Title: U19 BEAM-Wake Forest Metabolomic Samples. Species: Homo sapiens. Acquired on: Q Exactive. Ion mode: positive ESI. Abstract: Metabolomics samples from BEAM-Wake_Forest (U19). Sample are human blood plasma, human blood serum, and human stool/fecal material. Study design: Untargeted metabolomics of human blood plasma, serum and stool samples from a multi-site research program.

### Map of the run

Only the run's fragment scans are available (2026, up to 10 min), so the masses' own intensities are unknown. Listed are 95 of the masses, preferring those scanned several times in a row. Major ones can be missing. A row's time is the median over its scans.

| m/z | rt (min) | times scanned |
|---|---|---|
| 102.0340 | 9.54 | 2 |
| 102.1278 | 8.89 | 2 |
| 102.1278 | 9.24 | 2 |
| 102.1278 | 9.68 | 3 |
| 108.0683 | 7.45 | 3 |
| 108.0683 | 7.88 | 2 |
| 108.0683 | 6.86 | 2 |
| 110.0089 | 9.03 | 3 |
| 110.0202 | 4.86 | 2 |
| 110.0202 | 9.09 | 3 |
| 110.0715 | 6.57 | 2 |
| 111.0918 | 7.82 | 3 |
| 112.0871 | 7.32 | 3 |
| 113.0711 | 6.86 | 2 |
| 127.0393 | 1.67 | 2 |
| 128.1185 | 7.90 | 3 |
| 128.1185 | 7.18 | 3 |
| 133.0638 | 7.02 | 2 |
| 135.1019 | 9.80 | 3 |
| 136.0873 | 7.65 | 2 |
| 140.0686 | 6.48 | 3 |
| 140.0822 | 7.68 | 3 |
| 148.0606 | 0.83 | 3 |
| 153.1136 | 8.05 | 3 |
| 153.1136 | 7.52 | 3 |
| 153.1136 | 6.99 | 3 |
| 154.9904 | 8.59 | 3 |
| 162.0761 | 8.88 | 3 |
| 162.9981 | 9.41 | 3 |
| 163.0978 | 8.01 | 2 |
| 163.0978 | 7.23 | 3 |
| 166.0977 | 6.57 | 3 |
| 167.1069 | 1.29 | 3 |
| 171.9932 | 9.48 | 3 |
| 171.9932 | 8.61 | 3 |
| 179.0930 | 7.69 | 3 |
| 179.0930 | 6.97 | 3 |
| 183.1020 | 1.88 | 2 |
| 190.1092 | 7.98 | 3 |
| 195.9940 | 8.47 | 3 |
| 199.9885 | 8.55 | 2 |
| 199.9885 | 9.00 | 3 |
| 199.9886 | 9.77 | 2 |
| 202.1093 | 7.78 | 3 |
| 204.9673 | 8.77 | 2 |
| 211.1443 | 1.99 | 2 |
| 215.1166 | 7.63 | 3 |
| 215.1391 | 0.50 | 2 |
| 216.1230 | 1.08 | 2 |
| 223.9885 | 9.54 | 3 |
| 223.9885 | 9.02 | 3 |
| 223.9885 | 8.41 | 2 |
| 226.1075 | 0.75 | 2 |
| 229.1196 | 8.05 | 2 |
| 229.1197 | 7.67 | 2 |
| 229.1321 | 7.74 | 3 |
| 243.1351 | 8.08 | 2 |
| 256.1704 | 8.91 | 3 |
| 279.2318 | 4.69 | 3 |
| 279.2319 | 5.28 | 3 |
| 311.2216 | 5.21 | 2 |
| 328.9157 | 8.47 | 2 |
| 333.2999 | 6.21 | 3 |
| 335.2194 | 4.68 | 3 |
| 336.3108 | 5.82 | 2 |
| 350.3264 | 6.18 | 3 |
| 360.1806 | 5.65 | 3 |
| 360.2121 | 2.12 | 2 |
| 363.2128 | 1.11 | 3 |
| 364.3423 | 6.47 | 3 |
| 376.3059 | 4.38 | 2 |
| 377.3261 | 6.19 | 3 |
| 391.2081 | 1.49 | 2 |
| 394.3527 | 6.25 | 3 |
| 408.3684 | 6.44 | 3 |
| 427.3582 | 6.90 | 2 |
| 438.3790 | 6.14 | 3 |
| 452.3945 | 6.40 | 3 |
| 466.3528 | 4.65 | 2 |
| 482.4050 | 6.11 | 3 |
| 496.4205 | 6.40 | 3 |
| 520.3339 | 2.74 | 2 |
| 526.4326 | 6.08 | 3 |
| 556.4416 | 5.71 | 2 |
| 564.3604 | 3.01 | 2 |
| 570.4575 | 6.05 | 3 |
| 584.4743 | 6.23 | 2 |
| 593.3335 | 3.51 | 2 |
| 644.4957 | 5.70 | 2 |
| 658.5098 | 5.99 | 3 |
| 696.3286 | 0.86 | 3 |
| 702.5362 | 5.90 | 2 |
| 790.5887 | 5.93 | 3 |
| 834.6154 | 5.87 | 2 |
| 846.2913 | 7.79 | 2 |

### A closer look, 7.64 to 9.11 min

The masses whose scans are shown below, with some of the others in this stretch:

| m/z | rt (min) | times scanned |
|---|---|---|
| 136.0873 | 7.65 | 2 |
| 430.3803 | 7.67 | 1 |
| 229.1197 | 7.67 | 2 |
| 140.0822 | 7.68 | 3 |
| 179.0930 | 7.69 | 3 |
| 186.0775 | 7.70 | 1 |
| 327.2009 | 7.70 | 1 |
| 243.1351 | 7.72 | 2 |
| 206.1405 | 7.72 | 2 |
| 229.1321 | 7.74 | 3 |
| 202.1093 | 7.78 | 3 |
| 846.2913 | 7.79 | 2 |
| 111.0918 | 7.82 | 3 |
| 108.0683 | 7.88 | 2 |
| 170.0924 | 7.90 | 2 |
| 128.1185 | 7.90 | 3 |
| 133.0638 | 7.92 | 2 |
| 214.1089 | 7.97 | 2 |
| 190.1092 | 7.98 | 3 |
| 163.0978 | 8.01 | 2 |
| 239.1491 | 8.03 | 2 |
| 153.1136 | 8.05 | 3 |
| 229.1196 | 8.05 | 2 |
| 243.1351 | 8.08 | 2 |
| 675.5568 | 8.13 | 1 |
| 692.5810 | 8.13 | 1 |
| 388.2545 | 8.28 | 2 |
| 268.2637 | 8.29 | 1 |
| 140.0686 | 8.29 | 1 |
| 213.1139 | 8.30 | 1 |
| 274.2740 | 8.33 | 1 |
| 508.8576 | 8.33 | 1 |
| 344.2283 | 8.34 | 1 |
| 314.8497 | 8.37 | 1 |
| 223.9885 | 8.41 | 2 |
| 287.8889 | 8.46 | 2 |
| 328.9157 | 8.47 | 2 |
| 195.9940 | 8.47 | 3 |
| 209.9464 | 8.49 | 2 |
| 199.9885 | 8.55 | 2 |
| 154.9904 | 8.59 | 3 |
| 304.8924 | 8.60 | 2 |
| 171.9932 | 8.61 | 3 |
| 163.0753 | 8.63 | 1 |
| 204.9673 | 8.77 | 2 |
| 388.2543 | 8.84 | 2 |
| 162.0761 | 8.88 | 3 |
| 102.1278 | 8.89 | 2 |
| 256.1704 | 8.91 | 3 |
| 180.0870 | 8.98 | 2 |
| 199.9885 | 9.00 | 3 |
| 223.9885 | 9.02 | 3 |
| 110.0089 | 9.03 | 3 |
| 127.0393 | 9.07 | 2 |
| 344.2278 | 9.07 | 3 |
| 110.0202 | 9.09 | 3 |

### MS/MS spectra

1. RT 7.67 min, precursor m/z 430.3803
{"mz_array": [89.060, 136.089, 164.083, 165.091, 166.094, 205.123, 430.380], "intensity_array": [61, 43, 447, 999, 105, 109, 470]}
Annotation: Fragments with one fitting formula: 165.091 C10H13O2+, 89.060 C4H9O2+. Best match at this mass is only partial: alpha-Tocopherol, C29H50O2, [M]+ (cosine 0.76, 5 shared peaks).

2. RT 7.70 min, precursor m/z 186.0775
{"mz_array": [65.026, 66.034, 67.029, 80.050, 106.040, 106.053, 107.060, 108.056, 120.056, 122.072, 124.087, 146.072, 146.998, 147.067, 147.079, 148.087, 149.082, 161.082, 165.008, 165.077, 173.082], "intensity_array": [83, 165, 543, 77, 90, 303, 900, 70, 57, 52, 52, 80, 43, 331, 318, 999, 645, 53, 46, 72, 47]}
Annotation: Fragments with one fitting formula: 108.056 C5H6N3+, 107.060 C6H7N2+, 106.040 C5H4N3+, 80.050 C5H6N+, 66.034 C4H4N+.

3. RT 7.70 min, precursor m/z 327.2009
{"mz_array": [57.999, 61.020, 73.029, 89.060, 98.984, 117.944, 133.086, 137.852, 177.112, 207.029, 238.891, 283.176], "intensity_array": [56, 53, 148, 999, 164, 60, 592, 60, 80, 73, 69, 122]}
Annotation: Tentatively heptaethylene glycol, OCCOCCOCCOCCOCCOCCOCCO (C14H30O8, [M+H]+). Class: Organooxygen compounds.
Peaks:
  283.176 = C12H27O7+
  177.112 = C8H17O4+
  133.086 = C6H13O3+
  89.060 = C4H9O2+
  73.029 = C3H5O2+
Ranked candidates for C14H30O8 [M+H]+:
  heptaethylene glycol, OCCOCCOCCOCCOCCOCCOCCO 62%
  something else 38%

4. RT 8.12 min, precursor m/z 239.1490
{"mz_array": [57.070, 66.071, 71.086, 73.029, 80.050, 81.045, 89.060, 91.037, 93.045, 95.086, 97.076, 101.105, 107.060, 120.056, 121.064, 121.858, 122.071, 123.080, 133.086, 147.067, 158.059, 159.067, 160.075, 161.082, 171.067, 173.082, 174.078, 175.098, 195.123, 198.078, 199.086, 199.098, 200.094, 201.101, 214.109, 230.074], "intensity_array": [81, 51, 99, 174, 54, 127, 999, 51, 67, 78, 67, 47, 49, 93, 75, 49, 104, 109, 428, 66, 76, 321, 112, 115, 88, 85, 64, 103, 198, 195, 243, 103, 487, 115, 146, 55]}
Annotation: C10H23O6+; most likely C10H22O6 as [M+H]+. No structure assigned.

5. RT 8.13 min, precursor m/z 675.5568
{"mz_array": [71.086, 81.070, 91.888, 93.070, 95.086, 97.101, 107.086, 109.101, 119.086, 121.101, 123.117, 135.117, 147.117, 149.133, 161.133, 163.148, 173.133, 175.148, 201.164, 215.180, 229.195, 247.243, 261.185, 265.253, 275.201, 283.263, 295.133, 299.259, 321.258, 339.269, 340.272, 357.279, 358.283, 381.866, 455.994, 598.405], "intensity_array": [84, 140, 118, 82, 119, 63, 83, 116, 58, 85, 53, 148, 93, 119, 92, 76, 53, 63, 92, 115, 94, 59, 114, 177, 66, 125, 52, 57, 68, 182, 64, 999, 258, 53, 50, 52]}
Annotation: C42H75O6+; most likely C42H74O6 as [M+H]+. No structure assigned. Class: Steroids and steroid derivatives.
Peaks:
  357.279 = C24H37O2+
  339.269 = C24H35O+
  321.258 = C24H33+
  299.259 = C18H35O3+
  283.263 = C18H35O2+
  275.201 = C18H27O2+
  265.253 = C18H33O+
  261.185 = C17H25O2+
  247.243 = C18H31+
  229.195 = C17H25+
  215.180 = C16H23+
  201.164 = C15H21+
  175.148 = C13H19+
  173.133 = C13H17+
  163.148 = C12H19+
  161.133 = C12H17+
  149.133 = C11H17+
  147.117 = C11H15+
  135.117 = C10H15+
  123.117 = C9H15+
  121.101 = C9H13+
  119.086 = C9H11+
  109.101 = C8H13+
  107.086 = C8H11+
  97.101 = C7H13+
  95.086 = C7H11+
  93.070 = C7H9+
  81.070 = C6H9+
  71.086 = C5H11+
Ranked candidates for C42H74O6 [M+H]+:
  CCCCCCC(O)CCCCCCCCCCC(=O)OC1CCC2(C)C(CCC3C2CC(O)C2(C)C(C(C)CCC(=O)O)CCC32)C1 (in silico) 8%
  CCCCCCC(O)CCCCCCCCCCC(=O)OC1CCC2(C)C(C1)CC(O)C1C2CCC2(C)C(C(C)CCC(=O)O)CCC12 (in silico) 6%
  something else 86%

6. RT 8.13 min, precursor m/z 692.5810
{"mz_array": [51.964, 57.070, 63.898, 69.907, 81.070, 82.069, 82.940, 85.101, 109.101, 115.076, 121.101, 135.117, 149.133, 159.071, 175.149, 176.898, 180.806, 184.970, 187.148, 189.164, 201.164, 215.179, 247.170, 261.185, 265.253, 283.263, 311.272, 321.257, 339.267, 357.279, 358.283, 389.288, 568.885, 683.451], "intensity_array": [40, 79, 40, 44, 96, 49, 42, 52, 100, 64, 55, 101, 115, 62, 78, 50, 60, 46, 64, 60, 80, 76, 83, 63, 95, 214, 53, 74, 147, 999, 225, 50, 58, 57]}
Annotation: Appears at about the same time as scan 5, and together they fit one molecule, C42H74O6, as [M+H]+ there and [M+NH4]+ here. The ion is then C42H78NO6+.
Peaks:
  357.279 = C24H37O2+
  283.263 = C18H35O2+
  265.253 = C18H33O+
  261.185 = C17H25O2+
  247.170 = C16H23O2+
  215.179 = C16H23+
  201.164 = C15H21+
  189.164 = C14H21+
  187.148 = C14H19+
  175.149 = C13H19+
  149.133 = C11H17+
  135.117 = C10H15+
  121.101 = C9H13+
  115.076 = C6H11O2+
  109.101 = C8H13+
  85.101 = C6H13+
  81.070 = C6H9+
  57.070 = C4H9+
Ranked candidates for C42H74O6 [M+NH4]+:
  CCCCCCC(O)CCCCCCCCCCC(=O)OC1CCC2(C)C(C1)CC(O)C1C2CCC2(C)C(C(C)CCC(=O)O)CCC12 (in silico) 5%
  CCCCCCC(O)CCCCCCCCCCC(=O)OC1CCC2(C)C(CCC3C2CC(O)C2(C)C(C(C)CCC(=O)O)CCC32)C1 (in silico) 5%
  something else 90%

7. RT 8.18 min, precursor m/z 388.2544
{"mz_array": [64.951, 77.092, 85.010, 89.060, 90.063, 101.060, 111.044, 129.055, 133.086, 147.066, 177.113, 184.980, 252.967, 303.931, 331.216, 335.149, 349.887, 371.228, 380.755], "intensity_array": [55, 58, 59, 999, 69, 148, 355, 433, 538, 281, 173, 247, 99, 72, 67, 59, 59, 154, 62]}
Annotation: Likely Octaethylene glycol, OCCOCCOCCOCCOCCOCCOCCOCCO or a close isomer (C16H34O9, [M+NH4]+). Class: Organooxygen compounds.
Peaks:
  371.228 = C16H35O9+
  177.113 = C8H17O4+
  147.066 = C6H11O4+
  133.086 = C6H13O3+
  129.055 = C6H9O3+
  111.044 = C6H7O2+
  101.060 = C5H9O2+
  89.060 = C4H9O2+
Ranked candidates for C16H34O9 [M+NH4]+:
  Octaethylene glycol, OCCOCCOCCOCCOCCOCCOCCOCCO 42%
  something else 58%

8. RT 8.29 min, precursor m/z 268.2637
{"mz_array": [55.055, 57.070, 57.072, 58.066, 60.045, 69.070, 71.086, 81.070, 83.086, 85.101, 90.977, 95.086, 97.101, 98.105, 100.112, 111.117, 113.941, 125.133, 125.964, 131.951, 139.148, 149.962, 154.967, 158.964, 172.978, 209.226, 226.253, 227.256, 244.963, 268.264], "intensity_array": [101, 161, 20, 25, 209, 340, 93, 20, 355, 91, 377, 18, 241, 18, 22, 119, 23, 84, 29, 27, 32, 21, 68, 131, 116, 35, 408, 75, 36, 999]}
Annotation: Tentative composition C17H34NO+.
Peaks:
  268.264 = C17H34NO+ (precursor)
  226.253 = C15H32N+
  209.226 = C15H29+
  139.148 = C10H19+
  125.133 = C9H17+
  111.117 = C8H15+
  100.112 = C6H14N+
  97.101 = C7H13+
  95.086 = C7H11+
  85.101 = C6H13+
  83.086 = C6H11+
  81.070 = C6H9+
  71.086 = C5H11+
  69.070 = C5H9+
  60.045 = C2H6NO+
  58.066 = C3H8N+
  57.070 = C4H9+
  55.055 = C4H7+

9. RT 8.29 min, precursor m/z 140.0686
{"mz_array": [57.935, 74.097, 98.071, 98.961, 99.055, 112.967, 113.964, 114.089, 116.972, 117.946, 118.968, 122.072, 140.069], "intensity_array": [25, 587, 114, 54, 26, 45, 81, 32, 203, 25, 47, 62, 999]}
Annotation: Fragments with one fitting formula: 98.071 C4H8N3+.

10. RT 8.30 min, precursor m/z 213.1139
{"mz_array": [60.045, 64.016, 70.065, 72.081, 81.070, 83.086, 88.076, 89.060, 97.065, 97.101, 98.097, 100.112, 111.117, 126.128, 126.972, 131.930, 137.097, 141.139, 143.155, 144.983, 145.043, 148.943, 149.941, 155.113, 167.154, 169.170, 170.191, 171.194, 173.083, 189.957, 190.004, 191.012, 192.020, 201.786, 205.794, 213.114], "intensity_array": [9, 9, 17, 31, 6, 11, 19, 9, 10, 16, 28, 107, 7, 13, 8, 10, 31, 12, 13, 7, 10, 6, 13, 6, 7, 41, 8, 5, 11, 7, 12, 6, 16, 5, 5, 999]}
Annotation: Tentative composition C12H13N4+. A better scan would help confirm this.

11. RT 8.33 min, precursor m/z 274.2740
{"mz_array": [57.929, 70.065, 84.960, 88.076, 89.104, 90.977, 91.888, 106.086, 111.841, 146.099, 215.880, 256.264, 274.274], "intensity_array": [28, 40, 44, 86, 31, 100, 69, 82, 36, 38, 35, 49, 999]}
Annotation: Ion formula C16H36NO2+; adduct and structure open.

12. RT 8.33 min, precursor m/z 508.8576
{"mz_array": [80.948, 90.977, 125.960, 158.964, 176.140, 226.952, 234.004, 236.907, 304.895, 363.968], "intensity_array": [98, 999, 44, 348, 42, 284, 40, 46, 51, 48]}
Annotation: Likely inorganic or metal-containing ion.

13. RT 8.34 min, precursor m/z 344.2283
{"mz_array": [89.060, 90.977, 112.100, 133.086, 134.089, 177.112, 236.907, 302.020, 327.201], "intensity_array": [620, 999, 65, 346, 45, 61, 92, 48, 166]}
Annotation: Ion formula C14H34NO8+; adduct and structure open. Class: Organooxygen compounds. A better scan would help confirm this.
Peaks:
  327.201 = C14H31O8+
  177.112 = C8H17O4+
  133.086 = C6H13O3+
  89.060 = C4H9O2+

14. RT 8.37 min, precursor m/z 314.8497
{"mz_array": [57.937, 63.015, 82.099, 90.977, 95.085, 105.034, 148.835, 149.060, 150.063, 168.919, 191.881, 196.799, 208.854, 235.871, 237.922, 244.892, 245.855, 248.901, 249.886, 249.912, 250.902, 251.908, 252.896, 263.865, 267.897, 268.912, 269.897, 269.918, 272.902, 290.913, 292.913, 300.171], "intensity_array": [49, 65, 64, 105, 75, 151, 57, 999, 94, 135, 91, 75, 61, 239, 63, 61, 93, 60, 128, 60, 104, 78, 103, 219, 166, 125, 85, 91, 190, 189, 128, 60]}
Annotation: Likely inorganic or metal-containing ion.

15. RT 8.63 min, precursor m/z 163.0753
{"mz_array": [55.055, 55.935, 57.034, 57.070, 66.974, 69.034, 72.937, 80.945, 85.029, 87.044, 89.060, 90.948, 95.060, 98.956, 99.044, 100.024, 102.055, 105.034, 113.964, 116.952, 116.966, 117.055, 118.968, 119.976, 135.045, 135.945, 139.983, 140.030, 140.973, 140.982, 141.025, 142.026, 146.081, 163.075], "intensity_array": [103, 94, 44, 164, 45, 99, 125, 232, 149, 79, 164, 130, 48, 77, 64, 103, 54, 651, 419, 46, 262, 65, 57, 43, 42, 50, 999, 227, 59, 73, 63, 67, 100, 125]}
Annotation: Tentative composition C10H11O2+. May be an in-source fragment. Much of the strong signal is not assigned to this ion.

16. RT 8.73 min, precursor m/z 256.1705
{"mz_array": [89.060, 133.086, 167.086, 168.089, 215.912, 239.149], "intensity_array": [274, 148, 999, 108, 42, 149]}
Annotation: No confident match or formula.

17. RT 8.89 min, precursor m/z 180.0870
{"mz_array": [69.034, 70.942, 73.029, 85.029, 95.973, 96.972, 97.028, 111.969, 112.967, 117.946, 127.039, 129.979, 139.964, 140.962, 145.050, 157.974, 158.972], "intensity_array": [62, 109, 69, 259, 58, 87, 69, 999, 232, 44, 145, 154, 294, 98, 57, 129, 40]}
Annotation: C6H14NO5+; most likely C6H10O5 as [M+NH4]+. No structure assigned. Much of the strong signal is not assigned to this ion.

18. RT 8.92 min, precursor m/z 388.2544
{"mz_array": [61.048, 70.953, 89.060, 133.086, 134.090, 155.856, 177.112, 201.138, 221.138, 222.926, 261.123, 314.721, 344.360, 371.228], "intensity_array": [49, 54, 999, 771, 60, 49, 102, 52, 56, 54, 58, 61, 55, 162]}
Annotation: Likely Octaethylene glycol, OCCOCCOCCOCCOCCOCCOCCOCCO or a close isomer (C16H34O9, [M+NH4]+). Class: Organooxygen compounds.
Peaks:
  371.228 = C16H35O9+
  177.112 = C8H17O4+
  133.086 = C6H13O3+
  89.060 = C4H9O2+
Ranked candidates for C16H34O9 [M+NH4]+:
  Octaethylene glycol, OCCOCCOCCOCCOCCOCCOCCOCCO 44%
  something else 56%

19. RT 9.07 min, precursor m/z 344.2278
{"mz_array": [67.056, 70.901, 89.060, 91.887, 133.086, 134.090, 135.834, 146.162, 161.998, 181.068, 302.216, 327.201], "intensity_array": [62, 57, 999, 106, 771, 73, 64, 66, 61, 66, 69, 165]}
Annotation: [M+NH4]+ of C14H30O8, probably heptaethylene glycol, OCCOCCOCCOCCOCCOCCOCCO. Class: Organooxygen compounds. A better scan would help confirm this.
Peaks:
  327.201 = C14H31O8+
  133.086 = C6H13O3+ (*CCOCCOCCO)
  89.060 = C4H9O2+ (*CCOCCO)
Ranked candidates for C14H30O8 [M+NH4]+:
  heptaethylene glycol, OCCOCCOCCOCCOCCOCCOCCO 82%
  something else 18%

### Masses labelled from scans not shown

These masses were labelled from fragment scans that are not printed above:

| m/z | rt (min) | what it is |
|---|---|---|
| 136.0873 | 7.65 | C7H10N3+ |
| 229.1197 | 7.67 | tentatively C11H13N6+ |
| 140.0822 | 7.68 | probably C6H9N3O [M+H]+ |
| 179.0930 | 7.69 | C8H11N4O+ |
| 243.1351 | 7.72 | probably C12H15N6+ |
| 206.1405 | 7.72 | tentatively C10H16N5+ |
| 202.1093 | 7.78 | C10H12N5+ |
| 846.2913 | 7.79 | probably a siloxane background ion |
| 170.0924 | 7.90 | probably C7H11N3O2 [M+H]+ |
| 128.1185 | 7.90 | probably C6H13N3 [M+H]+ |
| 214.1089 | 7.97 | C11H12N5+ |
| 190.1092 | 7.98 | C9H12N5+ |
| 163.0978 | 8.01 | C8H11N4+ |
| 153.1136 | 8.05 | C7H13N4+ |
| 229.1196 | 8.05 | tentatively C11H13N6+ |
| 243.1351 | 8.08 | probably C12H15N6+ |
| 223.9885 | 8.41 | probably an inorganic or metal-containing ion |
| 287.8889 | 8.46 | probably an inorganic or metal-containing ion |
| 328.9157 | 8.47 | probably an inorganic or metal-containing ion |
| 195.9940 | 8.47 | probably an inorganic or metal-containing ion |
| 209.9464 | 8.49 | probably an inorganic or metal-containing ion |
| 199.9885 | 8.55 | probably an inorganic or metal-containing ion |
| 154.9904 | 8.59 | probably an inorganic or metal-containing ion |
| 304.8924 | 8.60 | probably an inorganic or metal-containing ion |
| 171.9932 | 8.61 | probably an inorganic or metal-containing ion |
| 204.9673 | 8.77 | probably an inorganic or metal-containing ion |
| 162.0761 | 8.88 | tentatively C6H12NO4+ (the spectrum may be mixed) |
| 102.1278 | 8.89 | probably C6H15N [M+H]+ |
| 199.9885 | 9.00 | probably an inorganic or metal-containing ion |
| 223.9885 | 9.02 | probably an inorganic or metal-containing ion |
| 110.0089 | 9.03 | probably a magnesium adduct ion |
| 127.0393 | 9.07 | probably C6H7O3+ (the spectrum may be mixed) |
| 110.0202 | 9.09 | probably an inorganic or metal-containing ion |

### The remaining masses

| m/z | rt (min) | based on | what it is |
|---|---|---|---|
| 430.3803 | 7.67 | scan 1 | unassigned |
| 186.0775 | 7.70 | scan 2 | unassigned |
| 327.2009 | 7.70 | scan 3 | tentatively heptaethylene glycol, C14H30O8 [M+H]+, usually a lab contaminant |
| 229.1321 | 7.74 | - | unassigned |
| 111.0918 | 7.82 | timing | probably [M+H-NH3]+ of the molecule that gives 128.1185 (C6H13N3) |
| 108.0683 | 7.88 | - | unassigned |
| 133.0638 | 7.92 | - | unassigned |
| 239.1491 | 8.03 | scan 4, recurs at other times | probably C10H22O6 [M+H]+ (perhaps background, or a peak's tail) |
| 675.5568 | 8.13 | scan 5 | probably C42H74O6 [M+H]+ |
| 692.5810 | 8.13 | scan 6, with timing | probably [M+NH4]+ of the molecule that gives 675.5568 (C42H74O6) |
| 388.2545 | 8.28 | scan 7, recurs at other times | likely Octaethylene glycol or an isomer, C16H34O9 [M+NH4]+, usually a lab contaminant (perhaps background, or a peak's tail) |
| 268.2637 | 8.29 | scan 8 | tentatively C17H34NO+ |
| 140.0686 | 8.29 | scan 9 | unassigned |
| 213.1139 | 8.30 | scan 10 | tentatively C12H13N4+ |
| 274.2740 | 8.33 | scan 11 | probably C16H36NO2+ |
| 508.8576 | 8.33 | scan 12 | probably an inorganic or metal-containing ion |
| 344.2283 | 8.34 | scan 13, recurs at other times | probably C14H34NO8+ (perhaps background, or a peak's tail) |
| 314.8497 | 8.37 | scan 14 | probably an inorganic or metal-containing ion |
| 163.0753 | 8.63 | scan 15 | tentatively C10H11O2+ (the spectrum may be mixed) |
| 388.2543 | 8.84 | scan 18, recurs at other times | likely Octaethylene glycol or an isomer, C16H34O9 [M+NH4]+, usually a lab contaminant (perhaps background, or a peak's tail) |
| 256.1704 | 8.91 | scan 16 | unassigned |
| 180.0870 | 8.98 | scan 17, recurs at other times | probably C6H10O5 [M+NH4]+ (the spectrum may be mixed) (perhaps background, or a peak's tail) |
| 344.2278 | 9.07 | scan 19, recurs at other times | likely heptaethylene glycol, C14H30O8 [M+NH4]+, usually a lab contaminant (perhaps background, or a peak's tail) |

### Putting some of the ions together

- At 7.90 min, 2 masses probably come from one molecule, C6H13N3: 128.1185 [M+H]+ and 111.0918 [M+H-NH3]+.
- At 8.13 min, 2 masses probably come from one molecule, C42H74O6: 675.5568 [M+H]+ and 692.5810 [M+NH4]+.